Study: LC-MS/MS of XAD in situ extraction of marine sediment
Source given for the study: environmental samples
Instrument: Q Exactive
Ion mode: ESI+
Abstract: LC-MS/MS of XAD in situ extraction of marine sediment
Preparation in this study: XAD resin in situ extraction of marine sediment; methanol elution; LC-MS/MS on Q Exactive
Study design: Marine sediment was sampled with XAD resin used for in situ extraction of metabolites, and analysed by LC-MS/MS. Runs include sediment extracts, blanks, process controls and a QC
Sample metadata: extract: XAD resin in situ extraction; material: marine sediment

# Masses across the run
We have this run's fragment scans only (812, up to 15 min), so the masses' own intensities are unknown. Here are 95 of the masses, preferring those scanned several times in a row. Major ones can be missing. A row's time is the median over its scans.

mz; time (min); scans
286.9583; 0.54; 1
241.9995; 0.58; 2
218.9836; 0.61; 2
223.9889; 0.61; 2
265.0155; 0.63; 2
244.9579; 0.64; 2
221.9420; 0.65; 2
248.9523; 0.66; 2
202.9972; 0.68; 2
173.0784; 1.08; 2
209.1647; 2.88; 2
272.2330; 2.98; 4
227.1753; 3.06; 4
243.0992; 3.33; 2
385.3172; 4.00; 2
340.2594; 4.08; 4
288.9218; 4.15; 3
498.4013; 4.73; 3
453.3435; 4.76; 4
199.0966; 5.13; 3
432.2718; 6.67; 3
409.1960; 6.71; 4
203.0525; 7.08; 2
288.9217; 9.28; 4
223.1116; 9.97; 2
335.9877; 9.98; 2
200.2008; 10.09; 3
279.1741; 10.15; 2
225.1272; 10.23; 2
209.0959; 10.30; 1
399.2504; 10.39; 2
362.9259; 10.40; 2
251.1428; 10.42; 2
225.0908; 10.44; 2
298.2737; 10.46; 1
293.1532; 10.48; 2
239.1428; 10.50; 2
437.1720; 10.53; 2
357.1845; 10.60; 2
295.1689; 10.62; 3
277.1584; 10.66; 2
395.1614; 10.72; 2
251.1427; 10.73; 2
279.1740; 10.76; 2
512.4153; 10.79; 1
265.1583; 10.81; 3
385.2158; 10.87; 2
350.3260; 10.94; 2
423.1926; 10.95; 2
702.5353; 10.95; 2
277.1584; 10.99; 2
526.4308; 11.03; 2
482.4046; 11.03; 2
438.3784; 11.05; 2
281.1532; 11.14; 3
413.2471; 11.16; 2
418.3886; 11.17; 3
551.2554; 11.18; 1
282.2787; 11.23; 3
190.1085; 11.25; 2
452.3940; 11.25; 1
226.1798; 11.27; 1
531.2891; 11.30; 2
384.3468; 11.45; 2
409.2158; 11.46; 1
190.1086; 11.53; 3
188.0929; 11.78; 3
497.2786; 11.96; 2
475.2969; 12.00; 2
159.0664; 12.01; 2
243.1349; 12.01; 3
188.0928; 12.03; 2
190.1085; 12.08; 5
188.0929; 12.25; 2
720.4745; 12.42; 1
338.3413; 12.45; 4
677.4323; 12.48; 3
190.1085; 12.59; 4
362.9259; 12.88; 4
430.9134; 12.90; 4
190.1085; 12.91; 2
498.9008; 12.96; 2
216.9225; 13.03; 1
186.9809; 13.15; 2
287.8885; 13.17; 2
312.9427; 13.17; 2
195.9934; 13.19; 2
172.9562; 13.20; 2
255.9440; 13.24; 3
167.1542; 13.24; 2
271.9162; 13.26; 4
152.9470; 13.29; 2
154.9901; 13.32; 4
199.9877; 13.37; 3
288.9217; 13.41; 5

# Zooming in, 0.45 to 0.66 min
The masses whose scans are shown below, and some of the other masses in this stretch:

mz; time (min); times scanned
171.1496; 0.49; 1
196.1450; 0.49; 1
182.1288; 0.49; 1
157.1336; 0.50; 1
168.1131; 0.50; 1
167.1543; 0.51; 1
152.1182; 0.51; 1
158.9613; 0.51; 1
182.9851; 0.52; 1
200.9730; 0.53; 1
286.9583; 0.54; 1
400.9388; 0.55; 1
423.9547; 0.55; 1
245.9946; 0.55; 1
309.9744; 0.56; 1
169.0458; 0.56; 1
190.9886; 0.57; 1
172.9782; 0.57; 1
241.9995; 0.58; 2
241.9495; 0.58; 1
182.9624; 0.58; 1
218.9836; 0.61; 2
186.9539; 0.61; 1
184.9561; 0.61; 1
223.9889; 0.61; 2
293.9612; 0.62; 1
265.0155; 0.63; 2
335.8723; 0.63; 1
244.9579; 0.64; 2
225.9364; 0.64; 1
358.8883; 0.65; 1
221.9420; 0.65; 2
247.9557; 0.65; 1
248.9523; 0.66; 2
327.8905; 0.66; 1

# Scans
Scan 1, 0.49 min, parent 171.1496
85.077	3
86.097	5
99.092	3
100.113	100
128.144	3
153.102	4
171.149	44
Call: Likely formula C9H18N2O ([M+H]+, ion C9H19N2O+). Confidence 0.93.
Peak formulas, by exact mass:
- 171.149: C9H19N2O+ (precursor)
- 100.113: C6H14N+ loss of C3H5NO
- 86.097: C5H12N+ loss of C4H7NO

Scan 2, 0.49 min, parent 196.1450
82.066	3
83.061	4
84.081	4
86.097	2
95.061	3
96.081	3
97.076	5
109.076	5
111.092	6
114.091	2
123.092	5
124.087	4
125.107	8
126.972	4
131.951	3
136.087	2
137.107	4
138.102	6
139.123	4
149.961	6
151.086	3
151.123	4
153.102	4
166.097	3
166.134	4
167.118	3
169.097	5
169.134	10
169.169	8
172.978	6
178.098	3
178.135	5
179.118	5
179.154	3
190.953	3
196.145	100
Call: Best ion formula, uncertain: C10H18N3O+. Confidence 0.67.
Peak formulas, by exact mass:
- 196.145: C10H18N3O+ (precursor)
- 179.118: C10H15N2O+ loss of NH3
- 178.135: C10H16N3+ loss of H2O
- 169.134: C9H17N2O+ loss of HCN
- 167.118: C9H15N2O+ loss of CH3N
- 166.134: C9H16N3+ loss of CH2O
- 166.097: C8H12N3O+ loss of C2H6
- 153.102: C8H13N2O+ loss of C2H5N
- 151.123: C9H15N2+ loss of CH3NO
- 151.086: C8H11N2O+ loss of C2H7N
- 139.123: C8H15N2+ loss of C2H3NO
- 138.102: C7H12N3+ loss of C3H6O
- 137.107: C8H13N2+ loss of C2H5NO
- 136.087: C7H10N3+ loss of C3H8O
- 125.107: C7H13N2+ loss of C3H5NO
- 124.087: C6H10N3+ loss of C4H8O
- 123.092: C7H11N2+ loss of C3H7NO
- 114.091: C6H12NO+ loss of C4H6N2
- 111.092: C6H11N2+ loss of C4H7NO
- 109.076: C6H9N2+ loss of C4H9NO
- 97.076: C5H9N2+ loss of C5H9NO
- 96.081: C6H10N+ loss of C4H8N2O
- 95.061: C5H7N2+ loss of C5H11NO
- 86.097: C5H12N+ loss of C5H6N2O
- 84.081: C5H10N+ loss of C5H8N2O
- 83.061: C4H7N2+ loss of C6H11NO
- 82.066: C5H8N+ loss of C5H10N2O

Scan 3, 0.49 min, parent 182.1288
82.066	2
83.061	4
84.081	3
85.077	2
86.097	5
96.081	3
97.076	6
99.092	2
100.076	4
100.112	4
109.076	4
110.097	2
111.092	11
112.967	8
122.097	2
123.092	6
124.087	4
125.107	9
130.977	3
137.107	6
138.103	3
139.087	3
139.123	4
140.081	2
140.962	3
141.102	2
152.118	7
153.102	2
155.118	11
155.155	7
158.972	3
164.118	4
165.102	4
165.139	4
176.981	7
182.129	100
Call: Likely formula C9H15N3O ([M+H]+, ion C9H16N3O+). Confidence 0.79.
Peak formulas, by exact mass:
- 182.129: C9H16N3O+ (precursor)
- 165.102: C9H13N2O+ loss of NH3
- 164.118: C9H14N3+ loss of H2O
- 155.118: C8H15N2O+ loss of HCN
- 153.102: C8H13N2O+ loss of CH3N
- 152.118: C8H14N3+ loss of CH2O
- 141.102: C7H13N2O+ loss of C2H3N
- 140.081: C6H10N3O+ loss of C3H6
- 139.123: C8H15N2+ loss of HNCO
- 139.087: C7H11N2O+ loss of C2H5N
- 138.103: C7H12N3+ loss of C2H4O
- 137.107: C8H13N2+ loss of CH3NO
- 125.107: C7H13N2+ loss of C2H3NO
- 124.087: C6H10N3+ loss of C3H6O
- 123.092: C7H11N2+ loss of C2H5NO
- 122.097: C8H12N+ loss of CH4N2O
- 111.092: C6H11N2+ loss of C3H5NO
- 110.097: C7H12N+ loss of C2H4N2O
- 109.076: C6H9N2+ loss of C3H7NO
- 100.112: C6H14N+ loss of C3H2N2O
- 100.076: C5H10NO+ loss of C4H6N2
- 99.092: C5H11N2+ loss of C4H5NO
- 97.076: C5H9N2+ loss of C4H7NO
- 96.081: C6H10N+ loss of C3H6N2O
- 86.097: C5H12N+ loss of C4H4N2O
- 85.077: C4H9N2+ loss of C5H7NO
- 84.081: C5H10N+ loss of C4H6N2O
- 83.061: C4H7N2+ loss of C5H9NO
- 82.066: C5H8N+ loss of C4H8N2O

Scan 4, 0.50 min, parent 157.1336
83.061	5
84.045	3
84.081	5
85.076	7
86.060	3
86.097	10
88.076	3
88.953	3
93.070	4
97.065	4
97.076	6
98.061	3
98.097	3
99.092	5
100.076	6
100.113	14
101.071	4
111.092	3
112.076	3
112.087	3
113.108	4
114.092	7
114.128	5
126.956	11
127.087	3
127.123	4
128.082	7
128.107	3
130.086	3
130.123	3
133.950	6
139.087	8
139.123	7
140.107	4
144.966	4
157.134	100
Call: Best ion formula, uncertain: C8H17N2O+. Confidence 0.78.
Peak formulas, by exact mass:
- 157.134: C8H17N2O+ (precursor)
- 140.107: C8H14NO+ loss of NH3
- 139.123: C8H15N2+ loss of H2O
- 130.123: C7H16NO+ loss of HCN
- 128.107: C7H14NO+ loss of CH3N
- 127.123: C7H15N2+ loss of CH2O
- 127.087: C6H11N2O+ loss of C2H6
- 114.128: C7H16N+ loss of HNCO
- 114.092: C6H12NO+ loss of C2H5N
- 113.108: C6H13N2+ loss of C2H4O
- 112.076: C6H10NO+ loss of C2H7N
- 111.092: C6H11N2+ loss of C2H6O
- 101.071: C4H9N2O+ loss of C4H8
- 100.113: C6H14N+ loss of C2H3NO
- 100.076: C5H10NO+ loss of C3H7N
- 99.092: C5H11N2+ loss of C3H6O
- 98.097: C6H12N+ loss of C2H5NO
- 98.061: C5H8NO+ loss of C3H9N
- 97.076: C5H9N2+ loss of C3H8O
- 97.065: C6H9O+ loss of C2H8N2
- 93.070: C7H9+
- 88.076: C4H10NO+ loss of C4H7N
- 86.097: C5H12N+ loss of C3H5NO
- 86.060: C4H8NO+ loss of C4H9N
- 85.076: C4H9N2+ loss of C4H8O
- 84.081: C5H10N+ loss of C3H7NO
- 84.045: C4H6NO+ loss of C4H11N
- 83.061: C4H7N2+ loss of C4H10O

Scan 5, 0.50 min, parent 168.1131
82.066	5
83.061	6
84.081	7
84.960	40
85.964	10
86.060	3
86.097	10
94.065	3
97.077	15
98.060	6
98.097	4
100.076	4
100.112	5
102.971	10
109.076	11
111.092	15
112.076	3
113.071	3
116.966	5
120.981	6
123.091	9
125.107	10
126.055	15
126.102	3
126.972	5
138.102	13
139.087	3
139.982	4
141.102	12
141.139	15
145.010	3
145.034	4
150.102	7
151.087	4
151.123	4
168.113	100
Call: Best ion formula, uncertain: C8H14N3O+. Confidence 0.80.
Peak formulas, by exact mass:
- 168.113: C8H14N3O+ (precursor)
- 151.087: C8H11N2O+ loss of NH3
- 141.102: C7H13N2O+ loss of HCN
- 139.087: C7H11N2O+ loss of CH3N
- 138.102: C7H12N3+ loss of CH2O
- 126.102: C6H12N3+ loss of C2H2O
- 125.107: C7H13N2+ loss of HNCO
- 123.091: C7H11N2+ loss of CH3NO
- 113.071: C5H9N2O+ loss of C3H5N
- 112.076: C6H10NO+ loss of C2H4N2
- 111.092: C6H11N2+ loss of C2H3NO
- 109.076: C6H9N2+ loss of C2H5NO
- 100.112: C6H14N+ loss of C2N2O
- 100.076: C5H10NO+ loss of C3H4N2
- 98.097: C6H12N+ loss of C2H2N2O
- 98.060: C5H8NO+ loss of C3H6N2
- 97.077: C5H9N2+ loss of C3H5NO
- 94.065: C6H8N+ loss of C2H6N2O
- 86.097: C5H12N+ loss of C3H2N2O
- 86.060: C4H8NO+ loss of C4H6N2
- 84.081: C5H10N+ loss of C3H4N2O
- 83.061: C4H7N2+ loss of C4H7NO
- 82.066: C5H8N+ loss of C3H6N2O

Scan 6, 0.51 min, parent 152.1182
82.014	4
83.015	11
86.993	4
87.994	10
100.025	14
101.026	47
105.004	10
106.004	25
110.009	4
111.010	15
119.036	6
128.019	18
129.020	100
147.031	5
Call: Best ion formula, uncertain: C8H14N3+. May be an in-source fragment. Much of the strong signal is not assigned to this ion.

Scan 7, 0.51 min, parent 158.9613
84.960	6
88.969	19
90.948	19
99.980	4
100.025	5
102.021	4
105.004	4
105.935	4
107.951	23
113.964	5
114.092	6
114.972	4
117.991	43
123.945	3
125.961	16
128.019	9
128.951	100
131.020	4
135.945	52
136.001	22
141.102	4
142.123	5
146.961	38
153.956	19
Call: Likely salt cluster ion. Confidence 0.80.

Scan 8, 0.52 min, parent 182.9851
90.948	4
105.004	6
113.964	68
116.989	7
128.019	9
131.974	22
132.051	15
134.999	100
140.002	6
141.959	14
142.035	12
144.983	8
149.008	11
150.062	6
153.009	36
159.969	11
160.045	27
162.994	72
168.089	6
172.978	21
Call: Likely inorganic or metal-containing ion. This scan alone may not settle the call. Confidence 0.78.

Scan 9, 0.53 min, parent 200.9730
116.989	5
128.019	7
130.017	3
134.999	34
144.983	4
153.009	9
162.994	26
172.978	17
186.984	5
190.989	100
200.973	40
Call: Reads as calcium adduct ion (CaC8H3NO3+). Confidence 0.93.

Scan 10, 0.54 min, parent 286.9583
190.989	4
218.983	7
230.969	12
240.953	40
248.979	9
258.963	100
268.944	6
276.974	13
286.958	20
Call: Likely inorganic or metal-containing ion. Confidence 0.80.

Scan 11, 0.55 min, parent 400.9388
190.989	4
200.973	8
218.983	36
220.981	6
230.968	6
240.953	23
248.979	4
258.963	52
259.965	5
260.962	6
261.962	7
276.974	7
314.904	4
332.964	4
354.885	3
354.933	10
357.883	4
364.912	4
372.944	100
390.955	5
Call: Likely inorganic or metal-containing ion. Confidence 0.80.

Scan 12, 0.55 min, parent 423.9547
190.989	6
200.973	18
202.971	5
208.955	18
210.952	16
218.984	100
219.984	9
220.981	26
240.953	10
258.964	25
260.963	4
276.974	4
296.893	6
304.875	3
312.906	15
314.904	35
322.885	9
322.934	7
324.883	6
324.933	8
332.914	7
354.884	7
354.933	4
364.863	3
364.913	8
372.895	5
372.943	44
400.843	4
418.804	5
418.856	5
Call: Likely inorganic or metal-containing ion. Confidence 0.80.

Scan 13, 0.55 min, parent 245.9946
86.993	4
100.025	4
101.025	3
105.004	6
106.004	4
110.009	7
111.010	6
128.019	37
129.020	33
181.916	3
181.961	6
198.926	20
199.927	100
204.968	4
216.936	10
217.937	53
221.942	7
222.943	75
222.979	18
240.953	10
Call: Likely inorganic or metal-containing ion. Confidence 0.80.

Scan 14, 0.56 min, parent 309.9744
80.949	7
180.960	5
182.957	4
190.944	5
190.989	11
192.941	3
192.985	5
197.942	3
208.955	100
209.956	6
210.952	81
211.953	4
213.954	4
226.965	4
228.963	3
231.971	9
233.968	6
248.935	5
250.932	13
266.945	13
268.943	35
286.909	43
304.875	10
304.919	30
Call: Likely inorganic or metal-containing ion. Confidence 0.80.

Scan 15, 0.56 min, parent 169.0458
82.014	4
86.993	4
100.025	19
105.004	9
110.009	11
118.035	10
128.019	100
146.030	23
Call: Reads as magnesium adduct ion (MgC5H9N2O3+). Confidence 0.93.

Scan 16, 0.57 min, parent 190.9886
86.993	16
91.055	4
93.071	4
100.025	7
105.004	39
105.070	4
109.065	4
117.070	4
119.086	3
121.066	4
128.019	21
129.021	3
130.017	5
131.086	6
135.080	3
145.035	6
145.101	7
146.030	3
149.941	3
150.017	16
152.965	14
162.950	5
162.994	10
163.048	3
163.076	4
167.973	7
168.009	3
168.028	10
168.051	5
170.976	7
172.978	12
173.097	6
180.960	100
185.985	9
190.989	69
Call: Precursor loses H2O to 172.978. No formula scored well. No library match.

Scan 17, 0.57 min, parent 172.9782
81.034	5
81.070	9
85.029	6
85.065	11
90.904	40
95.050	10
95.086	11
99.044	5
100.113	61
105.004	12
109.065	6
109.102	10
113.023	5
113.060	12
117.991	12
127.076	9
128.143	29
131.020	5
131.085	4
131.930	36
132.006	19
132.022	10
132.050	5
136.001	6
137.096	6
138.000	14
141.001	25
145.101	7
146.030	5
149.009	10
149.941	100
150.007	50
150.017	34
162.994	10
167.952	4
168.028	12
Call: No formula scored well. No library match.

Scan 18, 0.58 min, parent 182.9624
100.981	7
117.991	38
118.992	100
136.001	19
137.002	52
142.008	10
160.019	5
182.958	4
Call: Likely inorganic or metal-containing ion. This scan alone may not settle the call. Confidence 0.77.

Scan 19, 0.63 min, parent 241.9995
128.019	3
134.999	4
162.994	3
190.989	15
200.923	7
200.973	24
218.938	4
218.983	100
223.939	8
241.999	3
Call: Likely inorganic or metal-containing ion. Confidence 0.80.

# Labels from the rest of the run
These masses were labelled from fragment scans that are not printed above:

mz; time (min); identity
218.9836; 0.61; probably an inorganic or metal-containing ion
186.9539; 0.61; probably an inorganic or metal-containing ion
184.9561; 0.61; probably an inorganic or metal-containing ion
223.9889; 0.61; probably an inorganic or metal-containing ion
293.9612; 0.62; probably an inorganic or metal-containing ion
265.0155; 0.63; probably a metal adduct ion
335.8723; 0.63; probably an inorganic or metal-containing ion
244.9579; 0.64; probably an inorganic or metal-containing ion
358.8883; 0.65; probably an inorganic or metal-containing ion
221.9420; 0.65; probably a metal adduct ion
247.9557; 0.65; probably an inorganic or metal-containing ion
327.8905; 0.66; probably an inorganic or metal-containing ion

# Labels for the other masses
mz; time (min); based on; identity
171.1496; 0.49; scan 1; probably C9H18N2O [M+H]+
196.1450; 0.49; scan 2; tentatively C10H18N3O+
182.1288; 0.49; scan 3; probably C9H15N3O [M+H]+
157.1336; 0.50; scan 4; tentatively C8H17N2O+
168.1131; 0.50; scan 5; tentatively C8H14N3O+
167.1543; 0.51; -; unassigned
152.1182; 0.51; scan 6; tentatively C8H14N3+ (the spectrum may be mixed)
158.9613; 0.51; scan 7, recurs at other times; probably a salt cluster ion (perhaps background, or a peak's tail)
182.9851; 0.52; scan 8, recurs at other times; probably an inorganic or metal-containing ion (perhaps background, or a peak's tail)
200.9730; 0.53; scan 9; probably a calcium adduct ion
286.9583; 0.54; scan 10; probably an inorganic or metal-containing ion
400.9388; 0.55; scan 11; probably an inorganic or metal-containing ion
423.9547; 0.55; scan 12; probably an inorganic or metal-containing ion
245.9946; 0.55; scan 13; probably an inorganic or metal-containing ion
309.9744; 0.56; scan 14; probably an inorganic or metal-containing ion
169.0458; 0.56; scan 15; probably a magnesium adduct ion
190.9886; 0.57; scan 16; unassigned
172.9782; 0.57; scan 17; unassigned
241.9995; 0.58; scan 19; probably an inorganic or metal-containing ion
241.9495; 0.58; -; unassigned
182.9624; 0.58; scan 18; probably an inorganic or metal-containing ion
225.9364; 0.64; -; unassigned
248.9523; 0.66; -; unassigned